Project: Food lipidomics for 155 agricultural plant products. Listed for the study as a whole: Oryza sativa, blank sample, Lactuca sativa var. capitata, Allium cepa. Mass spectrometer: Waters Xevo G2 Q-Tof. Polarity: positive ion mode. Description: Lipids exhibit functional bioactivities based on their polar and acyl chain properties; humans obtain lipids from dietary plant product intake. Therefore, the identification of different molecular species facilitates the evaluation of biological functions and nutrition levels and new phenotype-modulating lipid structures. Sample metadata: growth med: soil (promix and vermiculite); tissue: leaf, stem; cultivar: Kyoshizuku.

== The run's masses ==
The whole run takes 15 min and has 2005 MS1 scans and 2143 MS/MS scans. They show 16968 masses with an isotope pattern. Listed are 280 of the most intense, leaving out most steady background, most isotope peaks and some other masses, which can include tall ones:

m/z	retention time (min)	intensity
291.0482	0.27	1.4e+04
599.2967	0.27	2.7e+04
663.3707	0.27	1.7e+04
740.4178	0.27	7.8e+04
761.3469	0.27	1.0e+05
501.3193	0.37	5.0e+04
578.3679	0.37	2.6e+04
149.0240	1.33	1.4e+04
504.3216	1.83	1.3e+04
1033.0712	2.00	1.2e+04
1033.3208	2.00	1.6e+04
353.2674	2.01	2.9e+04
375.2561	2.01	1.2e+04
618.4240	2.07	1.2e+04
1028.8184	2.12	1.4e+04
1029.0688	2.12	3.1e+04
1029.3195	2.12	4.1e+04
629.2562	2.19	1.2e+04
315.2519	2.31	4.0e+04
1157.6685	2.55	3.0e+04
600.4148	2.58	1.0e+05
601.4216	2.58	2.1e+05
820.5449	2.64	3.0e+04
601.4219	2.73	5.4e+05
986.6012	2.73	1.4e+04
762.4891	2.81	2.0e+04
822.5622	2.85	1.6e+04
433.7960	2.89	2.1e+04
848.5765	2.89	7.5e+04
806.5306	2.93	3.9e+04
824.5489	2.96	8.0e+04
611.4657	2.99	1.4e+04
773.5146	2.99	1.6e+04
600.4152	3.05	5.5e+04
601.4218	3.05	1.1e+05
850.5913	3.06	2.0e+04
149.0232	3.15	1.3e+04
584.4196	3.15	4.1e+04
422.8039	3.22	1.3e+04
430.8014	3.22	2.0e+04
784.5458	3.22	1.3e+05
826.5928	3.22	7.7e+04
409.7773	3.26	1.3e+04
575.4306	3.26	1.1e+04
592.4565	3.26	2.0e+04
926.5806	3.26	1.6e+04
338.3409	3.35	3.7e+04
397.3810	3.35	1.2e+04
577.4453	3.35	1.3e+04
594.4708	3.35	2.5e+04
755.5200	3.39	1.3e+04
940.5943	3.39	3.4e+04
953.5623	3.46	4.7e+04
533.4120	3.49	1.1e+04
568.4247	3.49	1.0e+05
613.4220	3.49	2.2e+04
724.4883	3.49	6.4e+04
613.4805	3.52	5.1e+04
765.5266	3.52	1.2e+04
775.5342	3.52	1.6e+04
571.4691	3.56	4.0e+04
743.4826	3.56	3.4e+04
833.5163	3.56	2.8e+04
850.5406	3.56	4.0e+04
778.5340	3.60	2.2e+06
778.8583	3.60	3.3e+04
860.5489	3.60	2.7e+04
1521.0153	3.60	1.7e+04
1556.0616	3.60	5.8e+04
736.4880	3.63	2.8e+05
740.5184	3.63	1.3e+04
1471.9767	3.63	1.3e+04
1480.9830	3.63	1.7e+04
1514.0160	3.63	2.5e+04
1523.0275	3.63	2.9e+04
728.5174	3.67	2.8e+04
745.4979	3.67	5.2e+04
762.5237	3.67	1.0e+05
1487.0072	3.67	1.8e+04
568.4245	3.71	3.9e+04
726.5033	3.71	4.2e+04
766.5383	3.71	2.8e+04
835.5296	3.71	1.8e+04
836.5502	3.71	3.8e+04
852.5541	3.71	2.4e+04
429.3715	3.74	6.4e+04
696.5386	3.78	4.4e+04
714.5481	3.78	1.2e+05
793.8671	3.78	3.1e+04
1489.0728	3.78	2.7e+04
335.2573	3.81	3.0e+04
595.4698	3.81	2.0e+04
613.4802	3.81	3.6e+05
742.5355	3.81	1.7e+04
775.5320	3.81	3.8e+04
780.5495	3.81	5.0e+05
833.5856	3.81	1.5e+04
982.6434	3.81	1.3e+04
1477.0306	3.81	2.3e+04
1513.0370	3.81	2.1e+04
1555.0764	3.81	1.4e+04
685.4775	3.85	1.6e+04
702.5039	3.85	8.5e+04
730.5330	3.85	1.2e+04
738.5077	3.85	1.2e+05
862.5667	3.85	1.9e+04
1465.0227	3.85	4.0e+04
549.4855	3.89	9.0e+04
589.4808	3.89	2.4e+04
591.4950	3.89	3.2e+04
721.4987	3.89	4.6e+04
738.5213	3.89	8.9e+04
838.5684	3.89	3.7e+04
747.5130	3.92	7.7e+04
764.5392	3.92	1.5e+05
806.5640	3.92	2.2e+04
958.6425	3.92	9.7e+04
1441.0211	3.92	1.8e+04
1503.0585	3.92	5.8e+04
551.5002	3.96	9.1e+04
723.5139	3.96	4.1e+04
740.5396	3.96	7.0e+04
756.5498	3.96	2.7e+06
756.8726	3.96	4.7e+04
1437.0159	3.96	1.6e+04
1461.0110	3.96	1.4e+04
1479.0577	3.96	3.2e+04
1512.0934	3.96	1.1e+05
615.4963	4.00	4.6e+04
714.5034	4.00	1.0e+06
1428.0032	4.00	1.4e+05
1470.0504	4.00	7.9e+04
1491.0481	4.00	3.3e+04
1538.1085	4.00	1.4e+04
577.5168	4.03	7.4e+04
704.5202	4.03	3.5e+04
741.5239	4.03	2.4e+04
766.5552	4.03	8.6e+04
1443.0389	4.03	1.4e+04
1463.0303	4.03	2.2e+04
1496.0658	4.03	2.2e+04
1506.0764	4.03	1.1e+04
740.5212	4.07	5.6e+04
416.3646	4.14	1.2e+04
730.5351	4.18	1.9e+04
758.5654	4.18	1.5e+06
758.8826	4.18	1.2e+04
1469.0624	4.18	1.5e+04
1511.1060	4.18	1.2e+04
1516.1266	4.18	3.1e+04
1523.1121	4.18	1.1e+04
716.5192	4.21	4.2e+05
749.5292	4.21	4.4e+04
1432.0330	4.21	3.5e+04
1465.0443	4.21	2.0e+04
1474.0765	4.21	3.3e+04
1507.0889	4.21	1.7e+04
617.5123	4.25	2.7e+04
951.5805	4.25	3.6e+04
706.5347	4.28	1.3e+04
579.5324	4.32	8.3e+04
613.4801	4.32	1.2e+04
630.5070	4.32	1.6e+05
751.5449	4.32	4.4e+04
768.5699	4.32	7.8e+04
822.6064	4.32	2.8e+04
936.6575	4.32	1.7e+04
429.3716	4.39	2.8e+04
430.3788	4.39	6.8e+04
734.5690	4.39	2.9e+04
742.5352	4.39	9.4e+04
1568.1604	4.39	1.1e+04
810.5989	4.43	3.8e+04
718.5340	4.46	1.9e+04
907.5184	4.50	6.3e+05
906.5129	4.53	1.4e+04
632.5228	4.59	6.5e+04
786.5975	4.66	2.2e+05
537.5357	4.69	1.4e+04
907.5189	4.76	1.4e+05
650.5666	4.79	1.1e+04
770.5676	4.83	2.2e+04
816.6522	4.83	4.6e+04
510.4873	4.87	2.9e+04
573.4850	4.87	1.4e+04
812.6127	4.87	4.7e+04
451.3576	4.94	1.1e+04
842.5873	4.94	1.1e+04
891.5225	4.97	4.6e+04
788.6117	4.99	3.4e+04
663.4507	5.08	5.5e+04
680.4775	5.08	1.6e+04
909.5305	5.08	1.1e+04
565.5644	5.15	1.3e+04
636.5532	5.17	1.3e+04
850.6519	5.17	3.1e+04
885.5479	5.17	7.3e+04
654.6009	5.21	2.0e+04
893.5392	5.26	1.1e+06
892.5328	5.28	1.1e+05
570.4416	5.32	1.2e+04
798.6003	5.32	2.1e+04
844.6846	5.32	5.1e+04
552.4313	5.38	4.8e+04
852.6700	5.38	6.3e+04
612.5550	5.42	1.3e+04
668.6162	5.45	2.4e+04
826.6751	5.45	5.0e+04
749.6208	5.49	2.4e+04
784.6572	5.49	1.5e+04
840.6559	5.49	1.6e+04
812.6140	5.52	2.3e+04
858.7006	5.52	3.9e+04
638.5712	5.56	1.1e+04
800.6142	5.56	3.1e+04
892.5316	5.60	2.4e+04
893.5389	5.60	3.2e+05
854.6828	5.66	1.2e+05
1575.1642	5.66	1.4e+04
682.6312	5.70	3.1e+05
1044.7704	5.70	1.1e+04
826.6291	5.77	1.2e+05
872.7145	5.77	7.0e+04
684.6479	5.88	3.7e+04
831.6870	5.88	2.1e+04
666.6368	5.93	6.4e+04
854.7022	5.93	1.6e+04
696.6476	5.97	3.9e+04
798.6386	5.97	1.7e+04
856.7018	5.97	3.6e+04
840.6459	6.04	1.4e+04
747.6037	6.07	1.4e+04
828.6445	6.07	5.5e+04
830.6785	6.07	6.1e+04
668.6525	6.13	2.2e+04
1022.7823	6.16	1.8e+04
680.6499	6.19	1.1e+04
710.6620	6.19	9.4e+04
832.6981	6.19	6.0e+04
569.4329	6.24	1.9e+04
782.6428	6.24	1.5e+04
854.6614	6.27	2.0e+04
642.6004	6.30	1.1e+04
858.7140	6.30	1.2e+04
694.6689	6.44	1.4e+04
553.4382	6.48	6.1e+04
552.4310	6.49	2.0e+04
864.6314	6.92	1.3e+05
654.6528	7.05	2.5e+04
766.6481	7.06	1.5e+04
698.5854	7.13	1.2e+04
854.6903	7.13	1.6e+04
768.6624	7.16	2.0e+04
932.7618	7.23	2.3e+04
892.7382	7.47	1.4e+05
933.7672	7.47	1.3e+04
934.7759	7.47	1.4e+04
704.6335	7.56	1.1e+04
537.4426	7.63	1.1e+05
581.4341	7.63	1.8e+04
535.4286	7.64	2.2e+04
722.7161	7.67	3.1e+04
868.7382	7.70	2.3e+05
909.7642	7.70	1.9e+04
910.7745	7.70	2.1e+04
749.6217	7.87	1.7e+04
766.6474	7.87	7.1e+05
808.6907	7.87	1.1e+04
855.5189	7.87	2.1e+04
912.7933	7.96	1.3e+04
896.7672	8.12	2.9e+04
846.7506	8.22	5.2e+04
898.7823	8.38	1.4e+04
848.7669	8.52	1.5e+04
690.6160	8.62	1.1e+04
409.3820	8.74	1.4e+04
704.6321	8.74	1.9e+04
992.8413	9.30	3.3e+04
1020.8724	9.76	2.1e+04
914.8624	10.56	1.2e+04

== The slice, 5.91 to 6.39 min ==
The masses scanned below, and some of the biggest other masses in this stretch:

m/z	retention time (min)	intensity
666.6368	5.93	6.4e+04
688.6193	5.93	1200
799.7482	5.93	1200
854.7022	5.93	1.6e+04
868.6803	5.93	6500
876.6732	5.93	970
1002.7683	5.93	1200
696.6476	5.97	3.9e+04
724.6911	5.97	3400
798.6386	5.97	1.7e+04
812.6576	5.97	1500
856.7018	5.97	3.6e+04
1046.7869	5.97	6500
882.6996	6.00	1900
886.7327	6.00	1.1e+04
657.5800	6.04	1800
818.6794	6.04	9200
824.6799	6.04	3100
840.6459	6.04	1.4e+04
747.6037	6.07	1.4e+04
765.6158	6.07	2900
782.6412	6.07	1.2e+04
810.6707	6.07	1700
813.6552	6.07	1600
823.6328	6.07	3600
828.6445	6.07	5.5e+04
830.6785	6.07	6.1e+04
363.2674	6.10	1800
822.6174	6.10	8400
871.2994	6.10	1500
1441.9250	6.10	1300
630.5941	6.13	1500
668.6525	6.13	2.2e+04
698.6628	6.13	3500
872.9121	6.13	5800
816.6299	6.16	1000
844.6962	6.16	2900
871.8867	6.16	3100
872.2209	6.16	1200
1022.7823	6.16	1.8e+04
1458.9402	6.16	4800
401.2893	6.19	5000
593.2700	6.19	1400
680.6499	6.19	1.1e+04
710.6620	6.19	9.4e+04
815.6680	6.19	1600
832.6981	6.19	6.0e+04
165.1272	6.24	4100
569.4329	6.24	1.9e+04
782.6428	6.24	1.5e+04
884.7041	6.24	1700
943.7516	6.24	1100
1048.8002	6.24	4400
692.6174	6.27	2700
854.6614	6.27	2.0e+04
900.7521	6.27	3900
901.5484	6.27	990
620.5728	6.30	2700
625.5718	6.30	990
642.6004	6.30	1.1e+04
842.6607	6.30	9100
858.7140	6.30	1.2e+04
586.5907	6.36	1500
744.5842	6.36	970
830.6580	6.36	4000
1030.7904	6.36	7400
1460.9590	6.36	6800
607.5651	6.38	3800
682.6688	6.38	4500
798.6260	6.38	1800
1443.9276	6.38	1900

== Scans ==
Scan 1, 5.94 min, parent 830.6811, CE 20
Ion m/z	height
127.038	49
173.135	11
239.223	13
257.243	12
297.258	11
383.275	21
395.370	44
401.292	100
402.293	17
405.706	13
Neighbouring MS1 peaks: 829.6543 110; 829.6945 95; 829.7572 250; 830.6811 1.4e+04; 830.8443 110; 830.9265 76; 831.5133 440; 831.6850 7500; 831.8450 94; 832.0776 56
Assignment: Ion formula probably C51H92NO7+. Likely class: Steroids and steroid derivatives.
Annotated peaks: 127.038 = C6H7O3+; 297.258 = C22H33+; 383.275 = C29H35+; 395.370 = C29H47+

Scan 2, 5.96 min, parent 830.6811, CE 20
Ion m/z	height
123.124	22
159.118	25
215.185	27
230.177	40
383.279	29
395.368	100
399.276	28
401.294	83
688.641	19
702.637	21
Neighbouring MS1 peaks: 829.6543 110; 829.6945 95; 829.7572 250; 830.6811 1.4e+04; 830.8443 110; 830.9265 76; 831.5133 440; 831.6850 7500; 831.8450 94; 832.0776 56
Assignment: Ion formula probably C51H92NO7+. Likely class: Steroids and steroid derivatives.
Annotated peaks: 159.118 = C12H15+; 230.177 = C12H24NO3+; 383.279 = C22H39O5+; 395.368 = C29H47+; 399.276 = C22H39O6+; 702.637 = C45H84NO4+

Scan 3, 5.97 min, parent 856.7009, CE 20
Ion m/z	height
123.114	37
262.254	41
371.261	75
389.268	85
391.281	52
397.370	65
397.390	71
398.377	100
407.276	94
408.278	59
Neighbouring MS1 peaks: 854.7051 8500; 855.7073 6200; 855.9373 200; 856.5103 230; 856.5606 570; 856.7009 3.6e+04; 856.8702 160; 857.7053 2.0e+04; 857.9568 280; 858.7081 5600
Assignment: Ion formula probably C53H94NO7+.
Annotated peaks: 262.254 = C18H32N+; 389.268 = C24H37O4+; 391.281 = C24H39O4+; 397.370 = C25H49O3+; 398.377 = C28H48N+; 408.278 = C23H38NO5+

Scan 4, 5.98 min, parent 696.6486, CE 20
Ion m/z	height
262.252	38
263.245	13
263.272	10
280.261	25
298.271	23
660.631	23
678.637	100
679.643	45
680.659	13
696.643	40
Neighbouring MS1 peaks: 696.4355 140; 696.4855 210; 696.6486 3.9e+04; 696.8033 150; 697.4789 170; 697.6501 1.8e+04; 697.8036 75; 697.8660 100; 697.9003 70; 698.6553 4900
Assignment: Ion C43H86NO5+, likely [M+H]+ of C43H85NO5; structure open. Likely class: Sphingolipids.
Annotated peaks: 262.252 = C18H32N+; 263.272 = C19H35+; 280.261 = C18H34NO+; 298.271 = C18H36NO2+; 660.631 = C43H82NO3+ loss of 2 H2O; 678.637 = C43H84NO4+ loss of H2O; 696.643 = C43H86NO5+ precursor

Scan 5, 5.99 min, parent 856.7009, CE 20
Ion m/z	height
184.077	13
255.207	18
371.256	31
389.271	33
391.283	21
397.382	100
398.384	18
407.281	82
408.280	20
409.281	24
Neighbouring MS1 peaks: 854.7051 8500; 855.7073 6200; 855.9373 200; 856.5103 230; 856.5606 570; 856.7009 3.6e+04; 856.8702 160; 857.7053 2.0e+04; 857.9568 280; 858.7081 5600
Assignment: Ion formula probably C53H94NO7+.
Annotated peaks: 184.077 = C12H10NO+; 371.256 = C24H35O3+; 389.271 = C24H37O4+; 391.283 = C24H39O4+; 397.382 = C29H49+; 407.281 = C24H39O5+

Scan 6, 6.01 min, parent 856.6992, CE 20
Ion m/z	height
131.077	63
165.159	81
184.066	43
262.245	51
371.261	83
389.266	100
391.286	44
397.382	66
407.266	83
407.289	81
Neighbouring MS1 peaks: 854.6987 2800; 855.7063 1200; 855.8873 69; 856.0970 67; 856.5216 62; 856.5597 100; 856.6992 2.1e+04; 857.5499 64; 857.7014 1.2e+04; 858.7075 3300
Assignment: Ion formula probably C53H94NO7+.
Annotated peaks: 389.266 = C24H37O4+; 391.286 = C24H39O4+; 397.382 = C29H49+

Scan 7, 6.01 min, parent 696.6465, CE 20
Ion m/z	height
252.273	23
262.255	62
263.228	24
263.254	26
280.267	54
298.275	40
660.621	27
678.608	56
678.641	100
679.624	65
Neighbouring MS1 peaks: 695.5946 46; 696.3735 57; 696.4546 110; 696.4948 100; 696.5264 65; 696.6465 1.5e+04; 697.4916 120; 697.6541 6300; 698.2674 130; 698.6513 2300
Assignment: Ion formula probably C43H86NO5+.
Annotated peaks: 262.255 = C18H32N+; 298.275 = C18H36NO2+; 660.621 = C43H82NO3+ loss of 2 H2O; 678.641 = C43H84NO4+ loss of H2O; 679.624 = C43H83O5+ loss of NH3

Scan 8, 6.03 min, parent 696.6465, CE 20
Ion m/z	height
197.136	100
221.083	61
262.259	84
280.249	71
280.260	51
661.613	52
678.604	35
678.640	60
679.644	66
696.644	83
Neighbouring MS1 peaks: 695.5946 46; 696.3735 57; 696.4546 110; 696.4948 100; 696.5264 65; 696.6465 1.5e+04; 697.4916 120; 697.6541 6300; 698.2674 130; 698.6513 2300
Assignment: Ion formula probably C43H86NO5+.

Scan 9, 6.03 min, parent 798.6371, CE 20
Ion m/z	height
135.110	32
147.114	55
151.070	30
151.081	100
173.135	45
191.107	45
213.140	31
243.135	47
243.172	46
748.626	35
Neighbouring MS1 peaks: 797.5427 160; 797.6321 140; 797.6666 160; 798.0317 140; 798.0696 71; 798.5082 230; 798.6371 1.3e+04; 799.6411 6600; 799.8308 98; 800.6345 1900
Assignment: No confident formula. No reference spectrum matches.

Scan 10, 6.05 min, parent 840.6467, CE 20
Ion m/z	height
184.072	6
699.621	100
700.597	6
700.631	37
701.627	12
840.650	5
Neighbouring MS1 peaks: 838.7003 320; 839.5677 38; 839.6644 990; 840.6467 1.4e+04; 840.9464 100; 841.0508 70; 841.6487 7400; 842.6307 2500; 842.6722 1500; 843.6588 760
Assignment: The ion is C48H91NO8P+. Likely class: Glycerophospholipids.
Annotated peaks: 184.072 = C5H15NO4P+; 700.597 = C41H83NO5P+; 840.650 = C48H91NO8P+ precursor

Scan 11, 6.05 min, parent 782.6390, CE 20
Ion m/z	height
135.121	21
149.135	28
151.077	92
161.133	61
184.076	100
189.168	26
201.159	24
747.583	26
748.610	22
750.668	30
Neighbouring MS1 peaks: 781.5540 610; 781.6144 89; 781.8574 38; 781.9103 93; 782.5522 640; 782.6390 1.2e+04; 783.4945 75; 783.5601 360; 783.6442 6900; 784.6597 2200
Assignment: No confident formula. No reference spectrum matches.

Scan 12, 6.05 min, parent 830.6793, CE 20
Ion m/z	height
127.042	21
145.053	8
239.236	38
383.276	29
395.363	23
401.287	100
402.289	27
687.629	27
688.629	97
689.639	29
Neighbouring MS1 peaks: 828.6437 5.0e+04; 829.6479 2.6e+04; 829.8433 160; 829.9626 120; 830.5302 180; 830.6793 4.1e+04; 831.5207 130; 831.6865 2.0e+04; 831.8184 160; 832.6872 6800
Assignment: The ion is C51H92NO7+. Likely class: Steroids and steroid derivatives.
Annotated peaks: 239.236 = C16H31O+; 395.363 = C29H47+; 687.629 = C45H83O4+; 688.629 = C44H82NO4+; 689.639 = C45H85O4+

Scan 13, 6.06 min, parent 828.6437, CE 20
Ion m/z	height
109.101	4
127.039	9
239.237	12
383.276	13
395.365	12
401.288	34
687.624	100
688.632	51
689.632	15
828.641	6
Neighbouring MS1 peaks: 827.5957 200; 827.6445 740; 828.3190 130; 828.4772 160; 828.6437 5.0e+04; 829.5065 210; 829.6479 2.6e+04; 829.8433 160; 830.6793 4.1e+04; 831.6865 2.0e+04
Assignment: Lipid: PE 42:2 (C47H90NO8P, [M+H]+). Sum composition; the individual chains are not resolved.
Annotated peaks: 109.101 = C8H13+; 127.039 = C6H7O3+; 239.237 = C16H31O+; 395.365 = C29H47+; 828.641 = C47H91NO8P+ precursor

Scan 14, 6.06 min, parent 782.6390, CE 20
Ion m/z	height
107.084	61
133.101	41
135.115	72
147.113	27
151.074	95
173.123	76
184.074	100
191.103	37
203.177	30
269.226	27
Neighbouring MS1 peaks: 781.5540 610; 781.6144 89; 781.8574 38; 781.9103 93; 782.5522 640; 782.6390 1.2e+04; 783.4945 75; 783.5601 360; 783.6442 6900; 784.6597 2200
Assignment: No confident formula. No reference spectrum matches.

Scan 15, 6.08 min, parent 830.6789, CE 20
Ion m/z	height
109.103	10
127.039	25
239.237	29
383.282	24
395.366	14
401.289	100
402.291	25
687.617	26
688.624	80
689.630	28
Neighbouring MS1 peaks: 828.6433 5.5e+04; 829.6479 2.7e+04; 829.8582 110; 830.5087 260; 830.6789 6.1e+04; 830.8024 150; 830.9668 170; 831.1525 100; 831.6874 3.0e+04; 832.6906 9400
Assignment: The ion is C51H92NO7+. Likely class: Steroids and steroid derivatives. A better scan would help confirm this.
Annotated peaks: 127.039 = C6H7O3+; 239.237 = C16H31O+; 383.282 = C22H39O5+; 395.366 = C29H47+; 401.289 = C22H41O6+; 687.617 = C41H83O7+; 688.624 = C44H82NO4+

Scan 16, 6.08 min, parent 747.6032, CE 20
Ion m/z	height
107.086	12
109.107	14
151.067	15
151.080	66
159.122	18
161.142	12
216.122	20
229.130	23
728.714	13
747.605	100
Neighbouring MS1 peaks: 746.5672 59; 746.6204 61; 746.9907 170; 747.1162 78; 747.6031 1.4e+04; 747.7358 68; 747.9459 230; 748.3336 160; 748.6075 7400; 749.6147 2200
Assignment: Small ions: 107.086 C8H11+. No confident formula. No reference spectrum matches.

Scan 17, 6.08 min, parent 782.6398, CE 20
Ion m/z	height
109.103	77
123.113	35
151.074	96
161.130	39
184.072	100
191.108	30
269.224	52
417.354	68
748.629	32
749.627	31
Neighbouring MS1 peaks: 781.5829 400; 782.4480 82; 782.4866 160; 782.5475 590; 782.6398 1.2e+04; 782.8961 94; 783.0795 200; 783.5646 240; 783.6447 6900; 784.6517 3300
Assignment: Small ions: 109.103 C8H13+. No confident formula. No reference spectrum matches.

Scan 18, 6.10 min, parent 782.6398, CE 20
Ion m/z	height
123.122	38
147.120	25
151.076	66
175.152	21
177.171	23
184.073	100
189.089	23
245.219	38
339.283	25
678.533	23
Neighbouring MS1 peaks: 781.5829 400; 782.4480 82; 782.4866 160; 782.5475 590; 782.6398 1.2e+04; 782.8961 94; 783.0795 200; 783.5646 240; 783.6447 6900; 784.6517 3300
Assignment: No confident formula. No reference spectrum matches.

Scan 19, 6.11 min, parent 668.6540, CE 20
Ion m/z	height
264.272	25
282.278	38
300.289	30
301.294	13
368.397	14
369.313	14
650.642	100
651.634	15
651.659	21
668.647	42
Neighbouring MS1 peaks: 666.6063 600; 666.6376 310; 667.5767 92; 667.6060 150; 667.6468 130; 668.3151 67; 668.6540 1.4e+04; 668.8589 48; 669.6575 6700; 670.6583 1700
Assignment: A weak lead: Cer 42:0;O3, C42H85NO4, [M+H]+.
Annotated peaks: 282.278 = C18H36NO+; 300.289 = C18H38NO2+; 650.642 = C42H84NO3+ loss of H2O; 651.634 = C42H83O4+ loss of NH3; 668.647 = C42H86NO4+ precursor

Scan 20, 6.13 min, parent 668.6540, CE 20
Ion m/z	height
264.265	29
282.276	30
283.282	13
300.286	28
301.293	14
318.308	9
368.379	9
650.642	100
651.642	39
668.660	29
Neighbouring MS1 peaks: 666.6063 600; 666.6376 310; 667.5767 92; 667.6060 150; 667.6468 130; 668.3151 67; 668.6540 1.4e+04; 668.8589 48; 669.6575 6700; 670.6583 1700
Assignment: Ion C42H86NO4+, likely [M+H]+ of C42H85NO4; structure open. Likely class: Sphingolipids. A better scan would help confirm this.
Annotated peaks: 282.276 = C18H36NO+; 300.286 = C18H38NO2+; 650.642 = C42H84NO3+ loss of H2O; 668.660 = C42H86NO4+ precursor

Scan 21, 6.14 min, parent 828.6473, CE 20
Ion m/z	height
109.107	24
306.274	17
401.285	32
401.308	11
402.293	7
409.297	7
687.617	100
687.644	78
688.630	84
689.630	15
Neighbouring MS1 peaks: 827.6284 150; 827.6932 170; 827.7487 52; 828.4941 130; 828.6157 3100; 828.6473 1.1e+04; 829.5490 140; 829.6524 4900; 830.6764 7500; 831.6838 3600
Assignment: The ion is C47H91NO8P+. Likely class: Glycerophospholipids. A better scan would help confirm this.
Annotated peaks: 409.297 = C24H41O5+

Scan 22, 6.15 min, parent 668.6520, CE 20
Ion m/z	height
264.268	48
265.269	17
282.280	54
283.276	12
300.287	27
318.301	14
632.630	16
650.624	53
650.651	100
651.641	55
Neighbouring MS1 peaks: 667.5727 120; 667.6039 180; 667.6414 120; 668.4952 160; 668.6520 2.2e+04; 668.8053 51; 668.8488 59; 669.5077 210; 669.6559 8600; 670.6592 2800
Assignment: A weak lead: Cer 42:0;O3, C42H85NO4, [M+H]+.
Annotated peaks: 264.268 = C18H34N+; 282.280 = C18H36NO+; 300.287 = C18H38NO2+; 318.301 = C18H40NO3+; 632.630 = C42H82NO2+ loss of 2 H2O; 650.651 = C42H84NO3+ loss of H2O

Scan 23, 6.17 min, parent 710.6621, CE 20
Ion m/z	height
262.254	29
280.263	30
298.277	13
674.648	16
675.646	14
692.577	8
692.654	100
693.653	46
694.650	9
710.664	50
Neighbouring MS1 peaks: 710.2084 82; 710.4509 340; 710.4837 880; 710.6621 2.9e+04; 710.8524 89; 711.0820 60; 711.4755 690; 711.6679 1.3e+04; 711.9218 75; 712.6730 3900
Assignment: Ion C44H88NO5+, likely [M+H]+ of C44H87NO5; structure open. Likely class: Sphingolipids.
Annotated peaks: 262.254 = C18H32N+; 280.263 = C18H34NO+; 298.277 = C18H36NO2+; 674.648 = C44H84NO3+ loss of 2 H2O; 692.654 = C44H86NO4+ loss of H2O; 710.664 = C44H88NO5+ precursor

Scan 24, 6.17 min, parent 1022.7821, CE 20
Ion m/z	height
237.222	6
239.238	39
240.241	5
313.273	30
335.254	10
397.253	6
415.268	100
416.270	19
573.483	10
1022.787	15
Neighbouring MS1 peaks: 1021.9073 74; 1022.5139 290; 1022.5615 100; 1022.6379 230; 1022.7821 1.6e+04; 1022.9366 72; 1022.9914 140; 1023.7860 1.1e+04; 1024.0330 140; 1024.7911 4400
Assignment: Tentatively CCC=CCC=CCC=CCCCCCCCC(=O)OCC(COC1OC(C(=O)O)C(O)C(O)C1OC(=O)CCCCCCCCCCCCCCC)OC(=O)CCCCCCCCCCCCCCC or a related isomer (C59H104O12, [M+NH4]+). Likely class: Organooxygen compounds.
Annotated peaks: 237.222 = C16H29O+; 239.238 = C16H31O+; 313.273 = C19H37O3+; 397.253 = C29H33O+; 573.483 = C37H65O4+; 1022.787 = C59H108NO12+ precursor

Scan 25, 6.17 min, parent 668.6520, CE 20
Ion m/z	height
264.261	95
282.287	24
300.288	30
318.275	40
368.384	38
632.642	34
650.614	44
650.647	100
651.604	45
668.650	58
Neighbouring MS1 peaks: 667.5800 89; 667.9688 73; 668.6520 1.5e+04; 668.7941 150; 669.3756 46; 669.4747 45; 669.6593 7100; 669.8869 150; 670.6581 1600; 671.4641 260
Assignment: Likely the lipid Cer 42:0;O3 (C42H85NO4, [M+H]+).

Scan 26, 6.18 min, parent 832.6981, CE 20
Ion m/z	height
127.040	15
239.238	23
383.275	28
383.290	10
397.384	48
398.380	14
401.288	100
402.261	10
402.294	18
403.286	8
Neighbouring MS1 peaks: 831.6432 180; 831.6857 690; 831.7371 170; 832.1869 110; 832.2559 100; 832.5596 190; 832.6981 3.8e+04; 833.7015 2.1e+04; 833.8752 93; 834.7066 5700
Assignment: Ion C51H94NO7+, likely [M+NH4]+ of C51H90O7; structure open. Likely class: Steroids and steroid derivatives.
Annotated peaks: 127.040 = C6H7O3+; 239.238 = C16H31O+; 383.275 = C29H35+; 397.384 = C29H49+; 398.380 = C28H48N+; 403.286 = C25H39O4+
Candidates for C51H90O7 [M+NH4]+, with the chance of each: CCC(CCC(C)C1CCC2C3CC=C4CC(OC5OC(COC(=O)CCCCCCCCCCCCC(C)C)C(O)C(O)C5O)CCC4(C)C3CCC12C)C(C)C 0.06; CCCCCCCCCCCCCCCC(=O)OC1C(OC2CCC3(C)C(=CCC4C3CCC3(C)C(C(C)CCC(CC)C(C)C)CCC43)C2)OC(CO)C(O)C1O 0.05; CCCCCCCCCCCCCCCC(=O)OC1C(CO)OC(OC2CCC3(C)C(=CCC4C3CCC3(C)C(C(C)CCC(CC)C(C)C)CCC43)C2)C(O)C1O 0.04; CCCCCCCCCCCCCCCC(=O)OCC1OC(OC2C=C3CCC4C(CCC5(C)C(C(C)CCC(CC)C(C)C)CCC45)C3(C)CC2)C(O)C(O)C1O (in silico) 0.03; not listed 0.82

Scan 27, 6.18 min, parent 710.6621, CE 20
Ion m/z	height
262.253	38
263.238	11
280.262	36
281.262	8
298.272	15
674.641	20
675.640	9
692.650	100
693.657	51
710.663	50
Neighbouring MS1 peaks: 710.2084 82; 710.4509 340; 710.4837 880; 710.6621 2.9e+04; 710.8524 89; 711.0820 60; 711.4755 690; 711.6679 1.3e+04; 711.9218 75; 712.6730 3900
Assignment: Ion C44H88NO5+, likely [M+H]+ of C44H87NO5; structure open. Likely class: Sphingolipids.
Annotated peaks: 262.253 = C18H32N+; 263.238 = C18H31O+; 280.262 = C18H34NO+; 298.272 = C18H36NO2+; 674.641 = C44H84NO3+ loss of 2 H2O; 692.650 = C44H86NO4+ loss of H2O; 710.663 = C44H88NO5+ precursor

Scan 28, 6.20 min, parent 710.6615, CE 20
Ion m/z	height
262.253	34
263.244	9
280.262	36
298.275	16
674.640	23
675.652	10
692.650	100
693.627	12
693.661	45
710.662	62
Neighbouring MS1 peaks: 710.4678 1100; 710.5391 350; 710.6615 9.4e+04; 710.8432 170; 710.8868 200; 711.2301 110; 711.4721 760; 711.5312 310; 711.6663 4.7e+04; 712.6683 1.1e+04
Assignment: Ion C44H88NO5+, likely [M+H]+ of C44H87NO5; structure open. Likely class: Sphingolipids.
Annotated peaks: 262.253 = C18H32N+; 280.262 = C18H34NO+; 298.275 = C18H36NO2+; 674.640 = C44H84NO3+ loss of 2 H2O; 692.650 = C44H86NO4+ loss of H2O; 710.662 = C44H88NO5+ precursor

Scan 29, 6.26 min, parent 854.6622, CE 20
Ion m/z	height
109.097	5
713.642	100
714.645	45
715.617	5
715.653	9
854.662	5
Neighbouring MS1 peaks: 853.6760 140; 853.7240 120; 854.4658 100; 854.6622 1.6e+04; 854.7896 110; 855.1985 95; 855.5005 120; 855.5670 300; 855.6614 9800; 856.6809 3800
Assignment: PE 44:3, C49H92NO8P, [M+H]+; phosphatidylethanolamine by its class-specific fragments. Only the total of carbons and double bonds is known.
Annotated peaks: 713.642 = C47H85O4+; 854.662 = C49H93NO8P+ precursor

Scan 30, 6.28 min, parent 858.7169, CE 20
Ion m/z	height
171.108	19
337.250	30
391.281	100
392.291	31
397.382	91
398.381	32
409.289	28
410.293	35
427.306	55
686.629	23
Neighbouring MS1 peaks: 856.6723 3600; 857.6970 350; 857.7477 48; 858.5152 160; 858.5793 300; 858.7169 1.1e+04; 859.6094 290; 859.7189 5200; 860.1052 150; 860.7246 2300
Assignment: Ion formula probably C53H96NO7+.
Annotated peaks: 337.250 = C24H33O+; 391.281 = C24H39O4+; 397.382 = C29H49+; 398.381 = C28H48N+; 409.289 = C31H37+; 410.293 = C23H40NO5+; 427.306 = C24H43O6+; 686.629 = C41H84NO6+

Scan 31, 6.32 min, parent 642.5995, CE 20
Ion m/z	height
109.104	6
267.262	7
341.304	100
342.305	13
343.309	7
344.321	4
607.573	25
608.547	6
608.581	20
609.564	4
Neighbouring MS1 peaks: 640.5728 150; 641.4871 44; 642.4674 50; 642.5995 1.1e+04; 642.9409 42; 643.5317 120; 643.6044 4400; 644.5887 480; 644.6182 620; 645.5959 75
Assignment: diacylglycerol; DG 18:0_18:0; C39H76O5; [M+NH4]+. Branching and the place of the chain on the backbone are not determined.
Annotated peaks: 341.304 = C21H41O3+

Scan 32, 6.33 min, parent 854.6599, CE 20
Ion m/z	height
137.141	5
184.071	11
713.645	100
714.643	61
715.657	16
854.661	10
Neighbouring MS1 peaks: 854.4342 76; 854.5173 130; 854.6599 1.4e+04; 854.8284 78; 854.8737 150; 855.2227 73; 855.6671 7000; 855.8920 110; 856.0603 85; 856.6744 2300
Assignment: Ion formula probably C49H93NO8P+. Likely class: Glycerophospholipids.
Annotated peaks: 713.645 = C47H85O4+; 714.643 = C46H84NO4+; 854.661 = C49H93NO8P+ precursor

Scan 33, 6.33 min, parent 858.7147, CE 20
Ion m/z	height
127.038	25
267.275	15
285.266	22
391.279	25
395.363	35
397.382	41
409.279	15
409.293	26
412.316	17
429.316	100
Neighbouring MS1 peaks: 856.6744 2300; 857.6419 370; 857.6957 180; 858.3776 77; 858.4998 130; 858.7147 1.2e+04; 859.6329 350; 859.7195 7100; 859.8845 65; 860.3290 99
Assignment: Ion formula probably C53H96NO7+.
Annotated peaks: 127.038 = C6H7O3+; 395.363 = C29H47+; 397.382 = C29H49+; 429.316 = C31H41O+

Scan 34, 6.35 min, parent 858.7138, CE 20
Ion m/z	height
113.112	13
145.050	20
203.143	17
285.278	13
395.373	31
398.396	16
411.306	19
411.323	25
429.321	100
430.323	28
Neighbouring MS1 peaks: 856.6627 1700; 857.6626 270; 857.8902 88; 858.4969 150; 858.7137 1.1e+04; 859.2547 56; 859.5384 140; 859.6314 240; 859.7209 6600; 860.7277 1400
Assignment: Ion formula probably C53H96NO7+.
Annotated peaks: 145.050 = C6H9O4+; 203.143 = C14H19O+; 285.278 = C18H37O2+; 398.396 = C25H52NO2+; 411.323 = C28H43O2+; 429.321 = C24H45O6+

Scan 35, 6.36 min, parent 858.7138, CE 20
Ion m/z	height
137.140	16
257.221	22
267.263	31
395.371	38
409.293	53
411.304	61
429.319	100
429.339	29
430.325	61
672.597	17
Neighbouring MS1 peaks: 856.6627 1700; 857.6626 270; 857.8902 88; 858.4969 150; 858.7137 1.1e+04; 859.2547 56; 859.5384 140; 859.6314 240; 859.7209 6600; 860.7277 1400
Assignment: Ion formula probably C53H96NO7+.
Annotated peaks: 395.371 = C29H47+; 411.304 = C31H39+; 429.339 = C28H45O3+; 672.597 = C43H78NO4+
Candidates for C53H92O7 [M+NH4]+, with the chance of each: C=C(C)C(CC)CCC(C)C1CCC2C3CC=C4CC(OC5OC(COC(=O)CCCCCCCCCCCCCCCCC)C(O)C(O)C5O)CCC4(C)C3CCC12C 0.09; CC=C(CCC(C)C1CCC2C3CC=C4CC(OC5OC(COC(=O)CCCCCCCCCCCCCCCCC)C(O)C(O)C5O)CCC4(C)C3CCC12C)C(C)C 0.05; CCCCCCCCCC=CCCCCCCCC(=O)OCC1OC(OC2CCC3(C)C(=CCC4C3CCC3(C)C(C(C)CCC(C)C(C)C)CCC43)C2)C(O)C(O)C1O 0.05; Sitoindoside II, CCCCCCCCC=CCCCCCCCC(=O)OCC1OC(OC2CCC3(C)C(=CCC4C3CCC3(C)C(C(C)CCC(CC)C(C)C)CCC43)C2)C(O)C(O)C1O 0.04; not listed 0.77

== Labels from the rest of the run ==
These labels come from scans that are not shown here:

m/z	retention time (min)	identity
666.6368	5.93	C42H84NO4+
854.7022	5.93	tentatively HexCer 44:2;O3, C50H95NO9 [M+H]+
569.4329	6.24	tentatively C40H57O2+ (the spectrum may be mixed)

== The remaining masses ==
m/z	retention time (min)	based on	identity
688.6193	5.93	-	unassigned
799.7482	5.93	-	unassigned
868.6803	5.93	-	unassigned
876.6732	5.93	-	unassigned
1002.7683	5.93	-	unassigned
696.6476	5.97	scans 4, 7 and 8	probably C43H85NO5 [M+H]+
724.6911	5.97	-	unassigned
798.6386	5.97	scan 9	unassigned
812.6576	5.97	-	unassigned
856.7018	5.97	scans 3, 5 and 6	tentatively C53H94NO7+
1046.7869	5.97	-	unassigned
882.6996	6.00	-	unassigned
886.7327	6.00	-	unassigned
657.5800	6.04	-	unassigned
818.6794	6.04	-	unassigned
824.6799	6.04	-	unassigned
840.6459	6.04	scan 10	C48H91NO8P+
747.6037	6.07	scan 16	unassigned
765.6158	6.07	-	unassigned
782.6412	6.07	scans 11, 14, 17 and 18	unassigned
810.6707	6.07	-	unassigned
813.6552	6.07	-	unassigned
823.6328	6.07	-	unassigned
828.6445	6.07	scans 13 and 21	PE 42:2, C47H90NO8P [M+H]+
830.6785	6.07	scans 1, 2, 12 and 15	tentatively C51H92NO7+
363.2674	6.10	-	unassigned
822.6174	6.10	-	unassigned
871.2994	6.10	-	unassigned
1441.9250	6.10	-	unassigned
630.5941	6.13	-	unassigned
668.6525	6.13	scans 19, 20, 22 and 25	likely Cer 42:0;O3, C42H85NO4 [M+H]+
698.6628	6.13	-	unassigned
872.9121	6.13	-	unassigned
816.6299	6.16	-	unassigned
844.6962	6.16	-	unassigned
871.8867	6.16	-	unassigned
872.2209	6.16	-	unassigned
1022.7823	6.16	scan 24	tentatively CCC=CCC=CCC=CCCCCCCCC(=O)OCC(COC1OC(C(=O)O)C(O)C(O)C1OC(=O)CCCCCCCCCCCCCCC)OC(=O)CCCCCCCCCCCCCCC or an isomer, C59H104O12 [M+NH4]+
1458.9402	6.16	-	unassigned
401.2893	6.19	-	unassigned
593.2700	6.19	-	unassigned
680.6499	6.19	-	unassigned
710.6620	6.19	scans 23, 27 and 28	probably C44H87NO5 [M+H]+
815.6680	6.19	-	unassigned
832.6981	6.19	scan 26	probably C51H90O7 [M+NH4]+
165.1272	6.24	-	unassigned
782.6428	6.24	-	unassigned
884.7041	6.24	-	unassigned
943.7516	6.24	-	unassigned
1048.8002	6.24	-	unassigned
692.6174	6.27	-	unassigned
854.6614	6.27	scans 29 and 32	PE 44:3, C49H92NO8P [M+H]+
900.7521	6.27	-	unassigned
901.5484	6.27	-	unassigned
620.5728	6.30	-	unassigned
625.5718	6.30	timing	probably [M+H]+ of the molecule that gives 642.6004 (DG 18:0_18:0)
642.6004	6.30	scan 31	DG 18:0_18:0, C39H76O5 [M+NH4]+
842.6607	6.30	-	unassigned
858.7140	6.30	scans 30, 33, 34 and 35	tentatively C53H96NO7+
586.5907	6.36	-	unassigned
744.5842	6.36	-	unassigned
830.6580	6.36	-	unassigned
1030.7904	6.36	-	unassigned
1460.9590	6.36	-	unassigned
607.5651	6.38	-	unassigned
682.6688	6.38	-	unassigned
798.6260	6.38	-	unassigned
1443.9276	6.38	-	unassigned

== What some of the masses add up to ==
- At 6.30 min, 2 masses probably come from one molecule, DG 18:0_18:0 (C39H76O5): 642.6004 [M+NH4]+ and 625.5718 [M+H]+.